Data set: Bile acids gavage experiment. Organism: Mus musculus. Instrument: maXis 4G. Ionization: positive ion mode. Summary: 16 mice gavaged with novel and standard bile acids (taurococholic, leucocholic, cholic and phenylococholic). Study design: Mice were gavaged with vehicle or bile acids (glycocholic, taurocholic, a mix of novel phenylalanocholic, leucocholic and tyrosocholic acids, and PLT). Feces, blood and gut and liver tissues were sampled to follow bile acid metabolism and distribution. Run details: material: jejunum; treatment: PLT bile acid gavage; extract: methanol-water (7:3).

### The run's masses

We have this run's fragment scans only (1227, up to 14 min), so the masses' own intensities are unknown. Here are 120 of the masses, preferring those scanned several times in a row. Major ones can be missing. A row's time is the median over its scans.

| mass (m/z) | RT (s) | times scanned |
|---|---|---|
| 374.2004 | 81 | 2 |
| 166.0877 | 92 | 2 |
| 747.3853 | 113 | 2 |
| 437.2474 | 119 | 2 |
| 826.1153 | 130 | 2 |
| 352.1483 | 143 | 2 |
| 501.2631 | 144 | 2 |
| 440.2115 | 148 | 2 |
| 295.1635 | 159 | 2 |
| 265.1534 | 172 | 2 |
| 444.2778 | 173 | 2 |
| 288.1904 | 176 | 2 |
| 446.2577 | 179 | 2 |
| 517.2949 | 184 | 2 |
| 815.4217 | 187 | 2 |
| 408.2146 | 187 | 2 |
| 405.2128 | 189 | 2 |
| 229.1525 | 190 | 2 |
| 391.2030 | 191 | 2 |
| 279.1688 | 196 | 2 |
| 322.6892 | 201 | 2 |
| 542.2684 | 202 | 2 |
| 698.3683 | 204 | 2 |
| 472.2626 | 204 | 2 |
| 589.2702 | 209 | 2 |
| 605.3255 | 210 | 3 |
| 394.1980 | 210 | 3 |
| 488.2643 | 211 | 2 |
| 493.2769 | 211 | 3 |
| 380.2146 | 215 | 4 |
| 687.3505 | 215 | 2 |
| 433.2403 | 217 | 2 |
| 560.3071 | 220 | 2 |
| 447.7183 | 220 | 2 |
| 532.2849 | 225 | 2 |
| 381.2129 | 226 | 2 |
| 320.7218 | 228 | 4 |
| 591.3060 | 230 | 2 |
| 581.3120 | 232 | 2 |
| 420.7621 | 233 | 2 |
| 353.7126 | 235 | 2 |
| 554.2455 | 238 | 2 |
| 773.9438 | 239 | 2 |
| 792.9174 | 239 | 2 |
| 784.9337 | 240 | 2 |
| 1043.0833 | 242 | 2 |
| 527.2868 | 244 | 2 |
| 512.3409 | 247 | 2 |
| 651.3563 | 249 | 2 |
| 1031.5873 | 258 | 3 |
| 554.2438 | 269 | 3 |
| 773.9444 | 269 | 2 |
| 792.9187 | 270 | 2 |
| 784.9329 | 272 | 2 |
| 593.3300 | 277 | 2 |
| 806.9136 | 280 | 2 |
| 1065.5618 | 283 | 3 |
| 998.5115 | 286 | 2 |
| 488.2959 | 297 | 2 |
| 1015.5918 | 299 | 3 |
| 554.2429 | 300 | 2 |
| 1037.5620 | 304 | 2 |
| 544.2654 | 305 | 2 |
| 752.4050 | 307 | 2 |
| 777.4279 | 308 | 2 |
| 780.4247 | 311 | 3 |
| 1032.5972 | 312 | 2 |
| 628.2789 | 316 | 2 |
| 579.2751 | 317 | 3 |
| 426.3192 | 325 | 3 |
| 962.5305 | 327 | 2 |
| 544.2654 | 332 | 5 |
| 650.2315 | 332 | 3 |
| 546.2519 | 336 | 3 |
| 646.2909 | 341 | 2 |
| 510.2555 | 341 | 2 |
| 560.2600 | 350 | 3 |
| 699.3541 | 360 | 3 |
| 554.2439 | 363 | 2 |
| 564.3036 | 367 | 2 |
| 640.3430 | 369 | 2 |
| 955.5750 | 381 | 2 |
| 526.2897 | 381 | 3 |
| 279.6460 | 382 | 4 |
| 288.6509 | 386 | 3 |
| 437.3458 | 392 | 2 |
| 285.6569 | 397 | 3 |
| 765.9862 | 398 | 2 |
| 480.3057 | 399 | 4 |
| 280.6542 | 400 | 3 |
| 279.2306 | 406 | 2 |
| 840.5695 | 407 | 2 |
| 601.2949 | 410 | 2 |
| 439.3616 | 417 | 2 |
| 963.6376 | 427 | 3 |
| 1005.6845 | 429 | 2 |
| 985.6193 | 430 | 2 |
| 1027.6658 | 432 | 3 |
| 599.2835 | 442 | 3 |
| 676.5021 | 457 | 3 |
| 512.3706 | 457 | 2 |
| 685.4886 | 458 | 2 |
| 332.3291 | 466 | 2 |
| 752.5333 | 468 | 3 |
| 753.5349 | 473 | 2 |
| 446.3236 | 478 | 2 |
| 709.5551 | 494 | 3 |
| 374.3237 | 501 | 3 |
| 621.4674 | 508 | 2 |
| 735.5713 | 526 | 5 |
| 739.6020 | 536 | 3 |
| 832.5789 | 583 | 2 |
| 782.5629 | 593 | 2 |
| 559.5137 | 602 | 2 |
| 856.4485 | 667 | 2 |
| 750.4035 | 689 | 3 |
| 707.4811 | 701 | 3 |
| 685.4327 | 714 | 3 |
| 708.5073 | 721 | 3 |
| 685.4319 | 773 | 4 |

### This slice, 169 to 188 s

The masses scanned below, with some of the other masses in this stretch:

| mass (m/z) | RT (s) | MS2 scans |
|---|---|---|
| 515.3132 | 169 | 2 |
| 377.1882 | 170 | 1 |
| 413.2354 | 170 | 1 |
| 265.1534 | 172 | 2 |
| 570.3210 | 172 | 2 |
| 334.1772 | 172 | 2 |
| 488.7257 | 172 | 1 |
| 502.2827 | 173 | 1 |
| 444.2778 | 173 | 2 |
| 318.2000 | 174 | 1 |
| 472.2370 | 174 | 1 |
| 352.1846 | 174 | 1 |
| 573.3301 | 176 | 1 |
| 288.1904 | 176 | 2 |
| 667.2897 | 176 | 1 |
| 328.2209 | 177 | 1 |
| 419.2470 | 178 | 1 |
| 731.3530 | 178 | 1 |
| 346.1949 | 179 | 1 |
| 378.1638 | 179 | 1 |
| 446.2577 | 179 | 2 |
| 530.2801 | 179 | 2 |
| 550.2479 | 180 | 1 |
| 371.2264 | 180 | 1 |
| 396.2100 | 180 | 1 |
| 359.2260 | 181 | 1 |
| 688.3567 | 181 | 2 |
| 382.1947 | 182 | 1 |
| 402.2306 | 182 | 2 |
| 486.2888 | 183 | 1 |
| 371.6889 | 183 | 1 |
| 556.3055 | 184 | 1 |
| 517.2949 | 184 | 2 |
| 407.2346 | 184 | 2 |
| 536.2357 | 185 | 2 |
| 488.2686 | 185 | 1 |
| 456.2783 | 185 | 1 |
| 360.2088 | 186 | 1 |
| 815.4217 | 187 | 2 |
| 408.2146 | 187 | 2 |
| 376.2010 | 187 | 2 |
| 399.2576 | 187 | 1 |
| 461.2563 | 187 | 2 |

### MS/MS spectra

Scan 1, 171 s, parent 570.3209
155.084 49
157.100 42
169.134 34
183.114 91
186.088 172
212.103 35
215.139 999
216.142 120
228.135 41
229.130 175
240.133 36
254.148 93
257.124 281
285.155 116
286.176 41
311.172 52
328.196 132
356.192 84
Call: Likely formula C25H43N7O8 ([M+H]+, ion C25H44N7O8+). Estimated probability 0.74. Likely class: Polypeptides.
Peaks:
m/z 183.114 C9H15N2O2+
m/z 186.088 C7H12N3O3+
m/z 215.139 C10H19N2O3+
m/z 228.135 C10H18N3O3+
m/z 229.130 C9H17N4O3+
m/z 286.176 C13H24N3O4+
m/z 356.192 C15H26N5O5+

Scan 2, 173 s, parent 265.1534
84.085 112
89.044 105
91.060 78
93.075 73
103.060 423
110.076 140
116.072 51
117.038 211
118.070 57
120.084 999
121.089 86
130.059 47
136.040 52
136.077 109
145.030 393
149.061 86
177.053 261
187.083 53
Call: Ion formula probably C14H21N2O3+. Much of the strong signal is not assigned to this ion.

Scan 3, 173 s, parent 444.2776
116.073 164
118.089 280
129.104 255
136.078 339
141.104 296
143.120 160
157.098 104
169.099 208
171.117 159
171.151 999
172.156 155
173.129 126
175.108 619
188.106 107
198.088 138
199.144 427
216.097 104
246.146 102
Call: By mass alone: 171.117 C13H15+.

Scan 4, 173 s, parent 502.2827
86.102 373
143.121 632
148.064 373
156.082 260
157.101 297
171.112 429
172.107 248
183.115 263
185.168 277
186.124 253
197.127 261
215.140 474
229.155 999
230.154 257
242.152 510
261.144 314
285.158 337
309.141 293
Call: By mass alone: 157.101 C12H13+, 156.082 C11H10N+.

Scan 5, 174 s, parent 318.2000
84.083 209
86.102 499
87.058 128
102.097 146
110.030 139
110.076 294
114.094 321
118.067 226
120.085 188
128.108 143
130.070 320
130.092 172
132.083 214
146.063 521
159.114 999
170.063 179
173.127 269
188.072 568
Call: Ion formula probably C14H28N3O5+. This spectrum alone may not be enough to confirm it. Much of the strong signal is not assigned to this ion.

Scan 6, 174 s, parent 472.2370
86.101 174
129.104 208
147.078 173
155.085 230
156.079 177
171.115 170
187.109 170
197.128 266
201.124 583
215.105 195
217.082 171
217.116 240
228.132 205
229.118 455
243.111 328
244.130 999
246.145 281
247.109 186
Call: By mass alone: 155.085 C12H11+.

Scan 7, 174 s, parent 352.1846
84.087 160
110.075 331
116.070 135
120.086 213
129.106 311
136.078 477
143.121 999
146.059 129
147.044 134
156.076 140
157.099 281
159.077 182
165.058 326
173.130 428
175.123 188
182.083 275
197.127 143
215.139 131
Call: Ion formula probably C17H26N3O5+.

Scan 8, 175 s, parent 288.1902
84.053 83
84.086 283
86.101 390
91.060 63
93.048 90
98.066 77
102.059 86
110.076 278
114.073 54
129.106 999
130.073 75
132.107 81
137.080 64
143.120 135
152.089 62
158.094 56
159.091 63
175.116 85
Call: Likely formula C13H25N3O4 ([M+H]+, ion C13H26N3O4+). Much of the strong signal is not assigned to this ion.

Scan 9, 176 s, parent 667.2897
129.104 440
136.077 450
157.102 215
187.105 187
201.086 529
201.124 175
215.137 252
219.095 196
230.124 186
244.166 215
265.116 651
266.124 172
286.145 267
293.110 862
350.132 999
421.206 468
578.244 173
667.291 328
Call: By mass alone: 157.102 C12H13+, 136.077 C8H10NO+.

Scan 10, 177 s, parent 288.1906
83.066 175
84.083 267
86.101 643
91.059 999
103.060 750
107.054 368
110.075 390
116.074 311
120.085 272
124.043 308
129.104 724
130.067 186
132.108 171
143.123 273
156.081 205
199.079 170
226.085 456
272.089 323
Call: Ion formula probably C13H26N3O4+. This scan alone may not settle the call. Much of the strong signal is not assigned to this ion.

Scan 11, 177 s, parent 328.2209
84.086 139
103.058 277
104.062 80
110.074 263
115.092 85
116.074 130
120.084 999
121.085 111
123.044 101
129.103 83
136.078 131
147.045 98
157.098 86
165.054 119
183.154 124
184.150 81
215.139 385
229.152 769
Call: By mass alone: 129.103 C6H13N2O+.

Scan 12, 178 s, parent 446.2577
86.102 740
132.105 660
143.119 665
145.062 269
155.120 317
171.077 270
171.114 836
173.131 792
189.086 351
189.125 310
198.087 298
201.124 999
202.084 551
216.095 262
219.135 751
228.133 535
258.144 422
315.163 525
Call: Ion formula probably C19H36N5O7+. Estimated probability 0.77.
Peaks:
m/z 145.062 C5H9N2O3+
m/z 171.077 C7H11N2O3+
m/z 171.114 C8H15N2O2+
m/z 189.125 C8H17N2O3+
m/z 201.124 C9H17N2O3+
m/z 219.135 C9H19N2O4+
m/z 258.144 C11H20N3O4+

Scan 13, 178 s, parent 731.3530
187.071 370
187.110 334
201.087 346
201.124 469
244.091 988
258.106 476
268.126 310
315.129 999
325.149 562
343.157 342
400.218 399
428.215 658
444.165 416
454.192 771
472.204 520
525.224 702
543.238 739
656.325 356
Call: Likely formula C30H50N8O13 ([M+H]+, ion C30H51N8O13+). Estimated probability 0.84. Likely class: Polypeptides.
Peaks:
m/z 187.071 C7H11N2O4+
m/z 187.110 C11H13N3+•
m/z 201.087 C8H13N2O4+
m/z 201.124 C9H17N2O3+
m/z 268.126 C7H18N5O6+
m/z 444.165 C18H26N3O10+
m/z 656.325 C28H46N7O11+ (C2H5NO2 lost)

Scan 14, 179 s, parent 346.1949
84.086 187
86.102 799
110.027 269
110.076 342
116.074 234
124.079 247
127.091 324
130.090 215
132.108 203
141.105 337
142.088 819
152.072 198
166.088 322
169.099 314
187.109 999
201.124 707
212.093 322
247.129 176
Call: Ion formula probably C15H28N3O6+. Much of the strong signal is not assigned to this ion.

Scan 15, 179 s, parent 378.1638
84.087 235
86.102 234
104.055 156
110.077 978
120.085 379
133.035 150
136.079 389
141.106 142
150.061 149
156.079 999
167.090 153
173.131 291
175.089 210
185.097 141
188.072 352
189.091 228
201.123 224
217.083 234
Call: Ion formula probably C18H24N3O6+.

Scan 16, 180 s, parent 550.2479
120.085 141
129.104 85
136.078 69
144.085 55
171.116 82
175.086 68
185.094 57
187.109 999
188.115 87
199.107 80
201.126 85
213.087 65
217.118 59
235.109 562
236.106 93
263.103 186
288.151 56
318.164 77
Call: Likely formula C25H35N5O9 ([M+H]+, ion C25H36N5O9+). Estimated probability 0.92. Likely class: Polypeptides.
Chance of each structure for C25H35N5O9 [M+H]+:
21% CC(NC(=O)C1CCCN1C(=O)C(NC(=O)C(Cc1ccccc1)NC(=O)C(N)CC(=O)O)C(C)O)C(=O)O (in silico)
79% other
Peaks:
m/z 171.116 C13H15+
m/z 175.086 C10H11N2O+
m/z 185.094 C8H13N2O3+
m/z 187.109 C8H15N2O3+
m/z 213.087 C9H13N2O4+
m/z 217.118 C9H17N2O4+
m/z 235.109 C12H15N2O3+
m/z 263.103 C13H15N2O4+
m/z 318.164 C8H24N5O8+

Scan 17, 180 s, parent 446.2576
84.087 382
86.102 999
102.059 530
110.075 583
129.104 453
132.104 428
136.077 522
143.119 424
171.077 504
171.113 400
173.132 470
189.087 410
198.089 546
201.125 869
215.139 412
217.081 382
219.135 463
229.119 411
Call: Likely formula C19H35N5O7 ([M+H]+, ion C19H36N5O7+). This scan alone may not settle the call. Estimated probability 0.72.
Peaks:
m/z 143.119 C7H15N2O+
m/z 171.077 C7H11N2O3+
m/z 171.113 C8H15N2O2+
m/z 173.132 C13H17+
m/z 189.087 C7H13N2O4+
m/z 198.089 C8H12N3O3+
m/z 201.125 C9H17N2O3+
m/z 215.139 C10H19N2O3+
m/z 219.135 C9H19N2O4+
m/z 229.119 C10H17N2O4+

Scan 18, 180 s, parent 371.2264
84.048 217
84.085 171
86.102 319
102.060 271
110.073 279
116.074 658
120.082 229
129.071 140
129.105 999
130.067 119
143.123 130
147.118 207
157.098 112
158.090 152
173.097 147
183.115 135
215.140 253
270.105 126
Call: By mass alone: 129.071 C10H9+, 120.082 C8H10N+.

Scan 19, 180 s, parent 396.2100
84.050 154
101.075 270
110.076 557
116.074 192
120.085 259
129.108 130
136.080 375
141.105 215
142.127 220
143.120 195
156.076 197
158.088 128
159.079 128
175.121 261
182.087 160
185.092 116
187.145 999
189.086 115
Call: Ion formula probably C19H30N3O6+. Much of the strong signal is not assigned to this ion.

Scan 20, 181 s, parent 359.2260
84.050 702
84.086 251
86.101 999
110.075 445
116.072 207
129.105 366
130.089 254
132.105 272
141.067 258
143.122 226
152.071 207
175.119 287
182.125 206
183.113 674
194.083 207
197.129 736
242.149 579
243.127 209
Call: By mass alone: 152.071 C8H10NO2+.

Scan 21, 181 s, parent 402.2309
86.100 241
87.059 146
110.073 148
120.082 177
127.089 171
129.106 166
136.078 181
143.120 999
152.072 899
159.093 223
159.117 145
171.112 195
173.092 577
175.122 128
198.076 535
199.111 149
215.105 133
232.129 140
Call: By mass alone: 173.092 C7H13N2O3+, 159.117 C12H15+, 120.082 C8H10N+.

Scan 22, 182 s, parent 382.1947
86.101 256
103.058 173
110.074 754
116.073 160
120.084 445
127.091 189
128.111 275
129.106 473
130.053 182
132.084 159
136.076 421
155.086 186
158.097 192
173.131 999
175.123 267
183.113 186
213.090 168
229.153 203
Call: Ion formula probably C18H28N3O6+. Much of the strong signal is not assigned to this ion.

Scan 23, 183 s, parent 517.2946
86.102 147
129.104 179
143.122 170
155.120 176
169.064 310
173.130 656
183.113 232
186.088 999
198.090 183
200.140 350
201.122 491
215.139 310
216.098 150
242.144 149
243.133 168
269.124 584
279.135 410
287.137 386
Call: Unknown.

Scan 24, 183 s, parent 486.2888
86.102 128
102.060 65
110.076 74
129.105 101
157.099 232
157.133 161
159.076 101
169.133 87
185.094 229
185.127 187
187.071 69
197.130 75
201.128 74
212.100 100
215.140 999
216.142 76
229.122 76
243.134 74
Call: Likely formula C22H39N5O7 ([M+H]+, ion C22H40N5O7+). Estimated probability 0.80. Likely class: Polypeptides. This scan alone may not settle the call.
Peaks:
m/z 157.133 C8H17N2O+
m/z 159.076 C6H11N2O3+
m/z 169.133 C9H17N2O+
m/z 197.130 C10H17N2O2+
m/z 201.128 C14H17O+
m/z 215.140 C10H19N2O3+
m/z 243.134 C11H19N2O4+

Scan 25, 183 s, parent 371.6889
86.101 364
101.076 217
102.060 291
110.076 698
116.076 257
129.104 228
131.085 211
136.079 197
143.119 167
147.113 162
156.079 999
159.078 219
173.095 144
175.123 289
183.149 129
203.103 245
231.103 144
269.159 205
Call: By mass alone: 147.113 C6H15N2O2+.

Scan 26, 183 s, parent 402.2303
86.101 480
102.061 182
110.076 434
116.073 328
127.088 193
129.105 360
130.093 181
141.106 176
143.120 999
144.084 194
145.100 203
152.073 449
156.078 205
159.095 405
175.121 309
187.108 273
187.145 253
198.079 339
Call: By mass alone: 127.088 C6H11N2O+.

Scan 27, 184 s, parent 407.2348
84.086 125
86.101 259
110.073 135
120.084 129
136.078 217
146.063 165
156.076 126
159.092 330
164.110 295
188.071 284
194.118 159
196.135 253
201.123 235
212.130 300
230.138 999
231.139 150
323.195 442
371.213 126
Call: By mass alone: 159.092 C10H11N2+.

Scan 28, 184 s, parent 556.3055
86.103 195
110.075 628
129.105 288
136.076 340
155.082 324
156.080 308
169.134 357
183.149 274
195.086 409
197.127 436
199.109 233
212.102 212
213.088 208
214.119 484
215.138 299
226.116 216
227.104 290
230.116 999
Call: By mass alone: 136.076 C8H10NO+.

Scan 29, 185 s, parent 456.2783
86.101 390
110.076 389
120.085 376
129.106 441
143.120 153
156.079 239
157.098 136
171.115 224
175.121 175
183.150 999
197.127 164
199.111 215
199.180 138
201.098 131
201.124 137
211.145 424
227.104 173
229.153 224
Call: Ion formula probably C21H38N5O6+. Estimated probability 0.54.
Peaks:
m/z 157.098 C7H13N2O2+
m/z 183.150 C10H19N2O+
m/z 197.127 C8H15N5O+•
m/z 199.111 C12H13N3+•
m/z 201.098 C7H13N4O3+
m/z 201.124 C9H17N2O3+
m/z 211.145 C11H19N2O2+
m/z 227.104 C10H15N2O4+

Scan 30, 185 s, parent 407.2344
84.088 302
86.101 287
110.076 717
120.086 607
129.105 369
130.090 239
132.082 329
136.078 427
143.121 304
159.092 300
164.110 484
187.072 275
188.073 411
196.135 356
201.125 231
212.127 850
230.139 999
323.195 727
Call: By mass alone: 159.092 C10H11N2+.

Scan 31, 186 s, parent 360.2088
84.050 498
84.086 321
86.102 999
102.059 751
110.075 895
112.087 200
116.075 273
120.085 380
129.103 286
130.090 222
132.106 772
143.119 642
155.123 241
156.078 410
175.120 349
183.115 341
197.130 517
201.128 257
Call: Ion formula probably C16H30N3O6+. This scan alone may not settle the call. Much of the strong signal is not assigned to this ion.

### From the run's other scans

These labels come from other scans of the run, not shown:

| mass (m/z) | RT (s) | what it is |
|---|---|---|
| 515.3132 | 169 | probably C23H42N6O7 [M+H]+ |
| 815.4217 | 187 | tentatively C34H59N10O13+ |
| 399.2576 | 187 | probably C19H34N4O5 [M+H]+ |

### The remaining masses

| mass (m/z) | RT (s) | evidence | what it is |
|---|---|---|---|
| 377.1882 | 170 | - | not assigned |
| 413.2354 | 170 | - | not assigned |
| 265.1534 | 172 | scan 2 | tentatively C14H21N2O3+ (the spectrum may be mixed) |
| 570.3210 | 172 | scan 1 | probably C25H43N7O8 [M+H]+ |
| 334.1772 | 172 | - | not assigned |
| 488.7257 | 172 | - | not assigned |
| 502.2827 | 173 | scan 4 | not assigned |
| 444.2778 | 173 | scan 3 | not assigned |
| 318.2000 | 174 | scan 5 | tentatively C14H28N3O5+ (the spectrum may be mixed) |
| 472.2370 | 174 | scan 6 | not assigned |
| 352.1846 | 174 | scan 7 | tentatively C17H26N3O5+ |
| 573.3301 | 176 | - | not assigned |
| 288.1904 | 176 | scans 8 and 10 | probably C13H25N3O4 [M+H]+ (the spectrum may be mixed) |
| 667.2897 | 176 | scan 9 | not assigned |
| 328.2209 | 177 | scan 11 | not assigned |
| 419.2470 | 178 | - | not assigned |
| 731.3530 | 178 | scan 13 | probably C30H50N8O13 [M+H]+ |
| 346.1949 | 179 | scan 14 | tentatively C15H28N3O6+ (the spectrum may be mixed) |
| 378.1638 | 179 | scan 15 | tentatively C18H24N3O6+ |
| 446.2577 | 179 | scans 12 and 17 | probably C19H35N5O7 [M+H]+ |
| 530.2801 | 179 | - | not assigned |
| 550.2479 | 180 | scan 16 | probably C25H35N5O9 [M+H]+ |
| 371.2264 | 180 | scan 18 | not assigned |
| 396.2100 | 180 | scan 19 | tentatively C19H30N3O6+ (the spectrum may be mixed) |
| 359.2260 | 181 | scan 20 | not assigned |
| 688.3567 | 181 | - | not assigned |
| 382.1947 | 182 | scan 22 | tentatively C18H28N3O6+ (the spectrum may be mixed) |
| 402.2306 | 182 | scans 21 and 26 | not assigned |
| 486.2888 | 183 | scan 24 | probably C22H39N5O7 [M+H]+ |
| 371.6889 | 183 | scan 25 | not assigned |
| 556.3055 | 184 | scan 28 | not assigned |
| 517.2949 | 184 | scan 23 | not assigned |
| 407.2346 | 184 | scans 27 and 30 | not assigned |
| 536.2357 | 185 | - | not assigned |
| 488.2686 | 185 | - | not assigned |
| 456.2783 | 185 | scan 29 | tentatively C21H38N5O6+ |
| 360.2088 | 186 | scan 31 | tentatively C16H30N3O6+ (the spectrum may be mixed) |
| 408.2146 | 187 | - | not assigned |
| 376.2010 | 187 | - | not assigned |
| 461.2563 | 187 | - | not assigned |